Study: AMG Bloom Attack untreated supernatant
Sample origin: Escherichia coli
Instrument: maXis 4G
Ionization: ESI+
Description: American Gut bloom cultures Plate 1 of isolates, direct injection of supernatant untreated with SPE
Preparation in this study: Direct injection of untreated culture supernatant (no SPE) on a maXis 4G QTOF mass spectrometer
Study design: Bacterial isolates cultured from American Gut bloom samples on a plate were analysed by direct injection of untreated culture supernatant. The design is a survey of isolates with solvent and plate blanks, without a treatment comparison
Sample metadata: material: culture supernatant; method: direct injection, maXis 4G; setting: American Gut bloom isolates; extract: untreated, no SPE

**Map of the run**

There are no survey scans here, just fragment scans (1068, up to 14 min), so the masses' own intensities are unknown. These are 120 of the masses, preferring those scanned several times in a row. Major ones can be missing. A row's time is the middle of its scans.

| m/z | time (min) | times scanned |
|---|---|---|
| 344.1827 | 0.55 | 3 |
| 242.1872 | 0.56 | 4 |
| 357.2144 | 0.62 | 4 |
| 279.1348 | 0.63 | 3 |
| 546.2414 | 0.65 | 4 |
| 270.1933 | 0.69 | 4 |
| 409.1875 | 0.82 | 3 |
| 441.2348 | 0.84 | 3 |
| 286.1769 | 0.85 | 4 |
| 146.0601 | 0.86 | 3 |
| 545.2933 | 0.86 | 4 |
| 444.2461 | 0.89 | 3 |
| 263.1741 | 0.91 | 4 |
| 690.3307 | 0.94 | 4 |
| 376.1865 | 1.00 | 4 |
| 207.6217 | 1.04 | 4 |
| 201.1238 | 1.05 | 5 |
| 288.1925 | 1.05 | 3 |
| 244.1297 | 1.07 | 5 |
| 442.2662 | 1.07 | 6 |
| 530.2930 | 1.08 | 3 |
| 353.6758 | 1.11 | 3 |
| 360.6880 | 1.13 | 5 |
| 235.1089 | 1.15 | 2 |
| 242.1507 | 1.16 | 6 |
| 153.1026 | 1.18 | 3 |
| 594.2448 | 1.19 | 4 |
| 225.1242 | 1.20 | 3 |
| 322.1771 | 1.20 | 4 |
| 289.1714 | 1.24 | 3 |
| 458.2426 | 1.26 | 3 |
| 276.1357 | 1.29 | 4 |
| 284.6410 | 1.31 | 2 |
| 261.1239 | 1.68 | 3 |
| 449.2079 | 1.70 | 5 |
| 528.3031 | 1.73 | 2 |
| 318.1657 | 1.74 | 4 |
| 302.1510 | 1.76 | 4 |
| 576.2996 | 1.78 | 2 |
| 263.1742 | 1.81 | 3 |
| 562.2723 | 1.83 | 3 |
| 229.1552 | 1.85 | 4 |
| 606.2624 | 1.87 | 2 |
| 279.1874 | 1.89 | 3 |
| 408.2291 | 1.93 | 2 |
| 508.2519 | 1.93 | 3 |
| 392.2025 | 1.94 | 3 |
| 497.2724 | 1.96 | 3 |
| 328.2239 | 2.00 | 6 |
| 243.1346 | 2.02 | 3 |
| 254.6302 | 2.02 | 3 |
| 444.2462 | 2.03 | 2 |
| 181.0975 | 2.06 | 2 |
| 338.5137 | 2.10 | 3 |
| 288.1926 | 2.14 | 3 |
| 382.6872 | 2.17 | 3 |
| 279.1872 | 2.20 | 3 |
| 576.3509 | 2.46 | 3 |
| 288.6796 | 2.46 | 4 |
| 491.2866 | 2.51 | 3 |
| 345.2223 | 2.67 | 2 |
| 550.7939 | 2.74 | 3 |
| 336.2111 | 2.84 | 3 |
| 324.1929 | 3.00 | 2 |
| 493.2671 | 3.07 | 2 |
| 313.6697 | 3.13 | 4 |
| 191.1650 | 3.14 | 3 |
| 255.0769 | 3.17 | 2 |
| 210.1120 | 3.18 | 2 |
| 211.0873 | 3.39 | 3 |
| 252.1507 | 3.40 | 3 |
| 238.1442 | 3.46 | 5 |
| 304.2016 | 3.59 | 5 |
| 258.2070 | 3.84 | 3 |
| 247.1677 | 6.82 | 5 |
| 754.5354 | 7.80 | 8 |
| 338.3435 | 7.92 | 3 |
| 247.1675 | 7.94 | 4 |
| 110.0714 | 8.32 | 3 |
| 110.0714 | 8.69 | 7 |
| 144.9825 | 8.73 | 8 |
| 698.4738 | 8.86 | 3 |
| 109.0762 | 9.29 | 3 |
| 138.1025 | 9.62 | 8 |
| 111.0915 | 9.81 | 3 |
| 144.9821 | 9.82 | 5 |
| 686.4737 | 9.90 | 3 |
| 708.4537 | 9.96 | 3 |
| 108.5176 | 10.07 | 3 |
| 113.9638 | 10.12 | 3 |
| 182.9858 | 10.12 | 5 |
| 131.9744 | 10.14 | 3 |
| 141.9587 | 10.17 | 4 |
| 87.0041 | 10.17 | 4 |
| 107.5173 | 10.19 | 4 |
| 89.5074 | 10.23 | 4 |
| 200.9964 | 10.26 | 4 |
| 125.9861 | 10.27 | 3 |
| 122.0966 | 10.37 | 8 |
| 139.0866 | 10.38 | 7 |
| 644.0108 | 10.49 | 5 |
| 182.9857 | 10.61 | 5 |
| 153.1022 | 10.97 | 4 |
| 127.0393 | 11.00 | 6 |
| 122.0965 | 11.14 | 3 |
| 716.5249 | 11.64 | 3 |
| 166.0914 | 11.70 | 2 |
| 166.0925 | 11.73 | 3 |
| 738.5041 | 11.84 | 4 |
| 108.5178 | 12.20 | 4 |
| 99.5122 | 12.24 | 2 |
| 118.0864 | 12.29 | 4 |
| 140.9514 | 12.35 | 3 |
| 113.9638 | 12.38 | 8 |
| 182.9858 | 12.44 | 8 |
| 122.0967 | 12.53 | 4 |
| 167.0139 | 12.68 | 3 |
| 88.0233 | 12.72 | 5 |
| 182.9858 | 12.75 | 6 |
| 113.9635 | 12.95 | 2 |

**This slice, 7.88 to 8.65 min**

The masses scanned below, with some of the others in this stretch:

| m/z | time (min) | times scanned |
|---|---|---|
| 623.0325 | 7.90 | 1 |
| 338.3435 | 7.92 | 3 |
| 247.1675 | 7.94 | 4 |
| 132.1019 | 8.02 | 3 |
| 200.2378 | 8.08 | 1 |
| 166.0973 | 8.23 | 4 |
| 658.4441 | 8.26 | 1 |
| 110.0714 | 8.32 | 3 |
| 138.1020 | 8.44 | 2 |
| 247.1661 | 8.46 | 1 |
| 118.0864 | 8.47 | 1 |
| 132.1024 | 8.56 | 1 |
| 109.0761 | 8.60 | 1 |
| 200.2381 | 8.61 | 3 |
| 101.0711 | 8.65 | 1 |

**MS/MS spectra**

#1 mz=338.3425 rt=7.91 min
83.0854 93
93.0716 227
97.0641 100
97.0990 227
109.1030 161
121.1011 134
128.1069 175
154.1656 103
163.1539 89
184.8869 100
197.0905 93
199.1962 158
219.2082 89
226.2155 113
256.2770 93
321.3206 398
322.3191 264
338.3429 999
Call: Ion formula C22H44NO+; adduct and structure open.

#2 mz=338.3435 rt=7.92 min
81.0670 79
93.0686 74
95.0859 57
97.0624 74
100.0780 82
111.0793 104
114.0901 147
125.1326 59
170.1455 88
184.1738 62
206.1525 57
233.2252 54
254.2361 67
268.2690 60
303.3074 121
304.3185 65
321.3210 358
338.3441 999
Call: Ion formula C22H44NO+; adduct and structure open. This scan alone may not settle the call.

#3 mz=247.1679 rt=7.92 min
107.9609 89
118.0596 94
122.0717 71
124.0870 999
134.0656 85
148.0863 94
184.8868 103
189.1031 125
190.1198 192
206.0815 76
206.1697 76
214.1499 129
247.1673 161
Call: Ion formula C12H19N6+; adduct and structure open. This scan alone may not settle the call. Estimated probability 0.95.

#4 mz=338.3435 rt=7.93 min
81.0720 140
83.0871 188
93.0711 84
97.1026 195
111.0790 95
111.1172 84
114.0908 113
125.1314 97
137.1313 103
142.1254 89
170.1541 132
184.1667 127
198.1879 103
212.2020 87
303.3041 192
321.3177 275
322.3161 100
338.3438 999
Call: Precursor loses NH3 to 321.3177. Ion formula C22H44NO+; adduct and structure open. This scan alone may not settle the call.

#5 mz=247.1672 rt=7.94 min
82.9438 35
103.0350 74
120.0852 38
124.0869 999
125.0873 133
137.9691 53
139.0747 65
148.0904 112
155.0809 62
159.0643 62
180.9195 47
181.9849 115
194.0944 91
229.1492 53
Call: Ion formula C12H19N6+; adduct and structure open. This scan alone may not settle the call. Estimated probability 0.97.

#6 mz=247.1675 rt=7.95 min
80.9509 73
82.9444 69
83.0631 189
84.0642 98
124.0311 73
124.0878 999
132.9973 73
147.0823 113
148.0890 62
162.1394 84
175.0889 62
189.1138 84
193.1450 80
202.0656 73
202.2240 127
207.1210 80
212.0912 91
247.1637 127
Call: Ion formula C12H19N6+; adduct and structure open. This scan alone may not settle the call. Estimated probability 0.97.

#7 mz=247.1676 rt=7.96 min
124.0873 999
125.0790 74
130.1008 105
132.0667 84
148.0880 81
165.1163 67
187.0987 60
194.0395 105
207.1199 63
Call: Ion formula C12H19N6+; adduct and structure open. This scan alone may not settle the call. Estimated probability 0.97.

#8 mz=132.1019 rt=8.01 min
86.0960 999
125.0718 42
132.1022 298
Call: Precursor loses CH2O2 to 86.0960. Likely formula C6H13NO2 ([M+H]+, ion C6H14NO2+). Estimated probability 0.81. Likely class: Carboxylic acids and derivatives. This scan alone may not settle the call.
Structure candidates for C6H13NO2 [M+H]+, most likely first: Leucine, CC(C)CC(N)C(=O)O (0.49) | Isoleucine, CCC(C)C(N)C(=O)O (0.07) | something else (0.44)

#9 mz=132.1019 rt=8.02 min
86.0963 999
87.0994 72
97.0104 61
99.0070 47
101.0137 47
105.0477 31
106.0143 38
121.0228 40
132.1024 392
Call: Precursor loses CH2O2 to 86.0963. Likely formula C6H13NO2 ([M+H]+, ion C6H14NO2+). Estimated probability 0.93. Likely class: Carboxylic acids and derivatives. This scan alone may not settle the call.
Structure candidates for C6H13NO2 [M+H]+, most likely first: Leucine, CC(C)CC(N)C(=O)O (0.47) | Isoleucine, CCC(C)C(N)C(=O)O (0.06) | something else (0.47)

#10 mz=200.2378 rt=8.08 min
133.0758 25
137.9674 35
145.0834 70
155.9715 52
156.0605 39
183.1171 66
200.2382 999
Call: Tentative composition C13H30N+.

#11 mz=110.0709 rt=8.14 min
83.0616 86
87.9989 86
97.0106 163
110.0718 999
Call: Ion formula C5H8N3+; adduct and structure open. This scan alone may not settle the call.

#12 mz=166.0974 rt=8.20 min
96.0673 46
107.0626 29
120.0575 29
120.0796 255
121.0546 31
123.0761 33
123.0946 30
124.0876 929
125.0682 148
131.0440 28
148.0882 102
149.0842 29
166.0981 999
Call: Precursor loses C2H2O to 124.0876. Likely formula C8H11N3O ([M+H]+, ion C8H12N3O+). This scan alone may not settle the call. Estimated probability 0.85.

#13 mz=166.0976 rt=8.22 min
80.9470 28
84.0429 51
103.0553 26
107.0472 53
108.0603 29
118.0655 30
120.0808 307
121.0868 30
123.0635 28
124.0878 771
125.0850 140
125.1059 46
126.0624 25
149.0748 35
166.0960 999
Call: Precursor loses C2H2O to 124.0878. By mass alone: 120.0808 C8H10N+. Possible markers: 120.0808 (phenylalanine immonium). Ranked ion formulas (unconfirmed): C8H12N3O+ 0.78. The first would be C8H11N3O as [M+H]+.

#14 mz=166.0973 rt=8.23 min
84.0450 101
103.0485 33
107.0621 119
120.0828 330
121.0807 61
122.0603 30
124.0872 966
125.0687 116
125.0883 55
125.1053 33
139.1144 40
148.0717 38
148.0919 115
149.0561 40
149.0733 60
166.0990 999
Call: Precursor loses C2H2O to 124.0872. Likely formula C8H11N3O ([M+H]+, ion C8H12N3O+). This scan alone may not settle the call. Estimated probability 0.83.

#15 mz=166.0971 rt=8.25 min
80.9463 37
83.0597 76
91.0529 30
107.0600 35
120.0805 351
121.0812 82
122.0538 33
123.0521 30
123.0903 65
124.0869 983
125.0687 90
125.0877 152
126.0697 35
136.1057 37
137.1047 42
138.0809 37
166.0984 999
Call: Precursor loses C2H2O to 124.0869. Tentative composition C8H12N3O+. This scan alone may not settle the call. Estimated probability 0.71.

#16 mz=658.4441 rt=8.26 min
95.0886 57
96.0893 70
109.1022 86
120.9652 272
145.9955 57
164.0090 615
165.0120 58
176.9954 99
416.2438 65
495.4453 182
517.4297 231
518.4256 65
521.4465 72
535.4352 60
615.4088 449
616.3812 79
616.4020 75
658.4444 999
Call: Likely formula C33H66NO8P ([M+Na]+, ion C33H66NNaO8P+).

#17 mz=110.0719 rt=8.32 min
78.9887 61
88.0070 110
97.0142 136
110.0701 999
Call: Tentative composition C5H8N3+.

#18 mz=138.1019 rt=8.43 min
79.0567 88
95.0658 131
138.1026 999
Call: Tentative composition C7H12N3+. This scan alone may not settle the call.

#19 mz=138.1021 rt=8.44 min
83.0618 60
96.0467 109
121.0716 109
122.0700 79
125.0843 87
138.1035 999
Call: Tentative composition C7H12N3+. This scan alone may not settle the call.

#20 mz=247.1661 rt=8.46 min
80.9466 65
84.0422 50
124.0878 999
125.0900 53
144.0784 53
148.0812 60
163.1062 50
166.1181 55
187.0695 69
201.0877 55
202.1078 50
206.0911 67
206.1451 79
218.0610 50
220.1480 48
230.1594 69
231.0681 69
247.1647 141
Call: Tentative composition C11H23N2O4+. Estimated probability 0.60.

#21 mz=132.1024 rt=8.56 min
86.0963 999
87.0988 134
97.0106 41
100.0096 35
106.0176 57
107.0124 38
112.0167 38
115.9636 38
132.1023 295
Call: Precursor loses CH2O2 to 86.0963. Likely formula C6H13NO2 ([M+H]+, ion C6H14NO2+). Estimated probability 0.93. Likely class: Carboxylic acids and derivatives. This scan alone may not settle the call.
Structure candidates for C6H13NO2 [M+H]+, most likely first: Leucine, CC(C)CC(N)C(=O)O (0.47) | Isoleucine, CCC(C)C(N)C(=O)O (0.06) | something else (0.47)

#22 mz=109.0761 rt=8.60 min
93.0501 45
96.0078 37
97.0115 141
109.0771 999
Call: Likely formula C6H8N2 ([M+H]+, ion C6H9N2+).

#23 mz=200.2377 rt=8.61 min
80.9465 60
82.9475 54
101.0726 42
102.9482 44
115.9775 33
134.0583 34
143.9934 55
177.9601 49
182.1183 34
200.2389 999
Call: Ion formula C13H30N+; adduct and structure open.

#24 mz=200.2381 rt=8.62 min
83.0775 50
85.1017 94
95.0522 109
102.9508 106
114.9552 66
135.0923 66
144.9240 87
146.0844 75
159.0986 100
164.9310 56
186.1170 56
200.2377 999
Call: Tentative composition C13H30N+.

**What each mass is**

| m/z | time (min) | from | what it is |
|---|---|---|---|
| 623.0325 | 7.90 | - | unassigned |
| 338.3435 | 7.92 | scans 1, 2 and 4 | probably C22H44NO+ |
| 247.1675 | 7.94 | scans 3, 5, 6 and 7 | probably C12H19N6+ |
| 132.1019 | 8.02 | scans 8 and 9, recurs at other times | probably C6H13NO2 [M+H]+ (perhaps background, or a peak's tail) |
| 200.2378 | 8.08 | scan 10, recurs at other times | tentatively C13H30N+ (perhaps background, or a peak's tail) |
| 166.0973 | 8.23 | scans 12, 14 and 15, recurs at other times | probably C8H11N3O [M+H]+ (perhaps background, or a peak's tail) |
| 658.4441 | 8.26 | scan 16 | probably C33H66NO8P [M+Na]+ |
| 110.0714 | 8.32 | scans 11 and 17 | probably C5H8N3+ |
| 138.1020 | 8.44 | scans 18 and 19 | tentatively C7H12N3+ |
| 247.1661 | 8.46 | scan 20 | tentatively C11H23N2O4+ |
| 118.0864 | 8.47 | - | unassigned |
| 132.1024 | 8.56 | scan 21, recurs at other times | probably C6H13NO2 [M+H]+ (perhaps background, or a peak's tail) |
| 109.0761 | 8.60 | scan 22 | probably C6H8N2 [M+H]+ |
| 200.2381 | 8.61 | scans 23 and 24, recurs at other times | probably C13H30N+ (perhaps background, or a peak's tail) |
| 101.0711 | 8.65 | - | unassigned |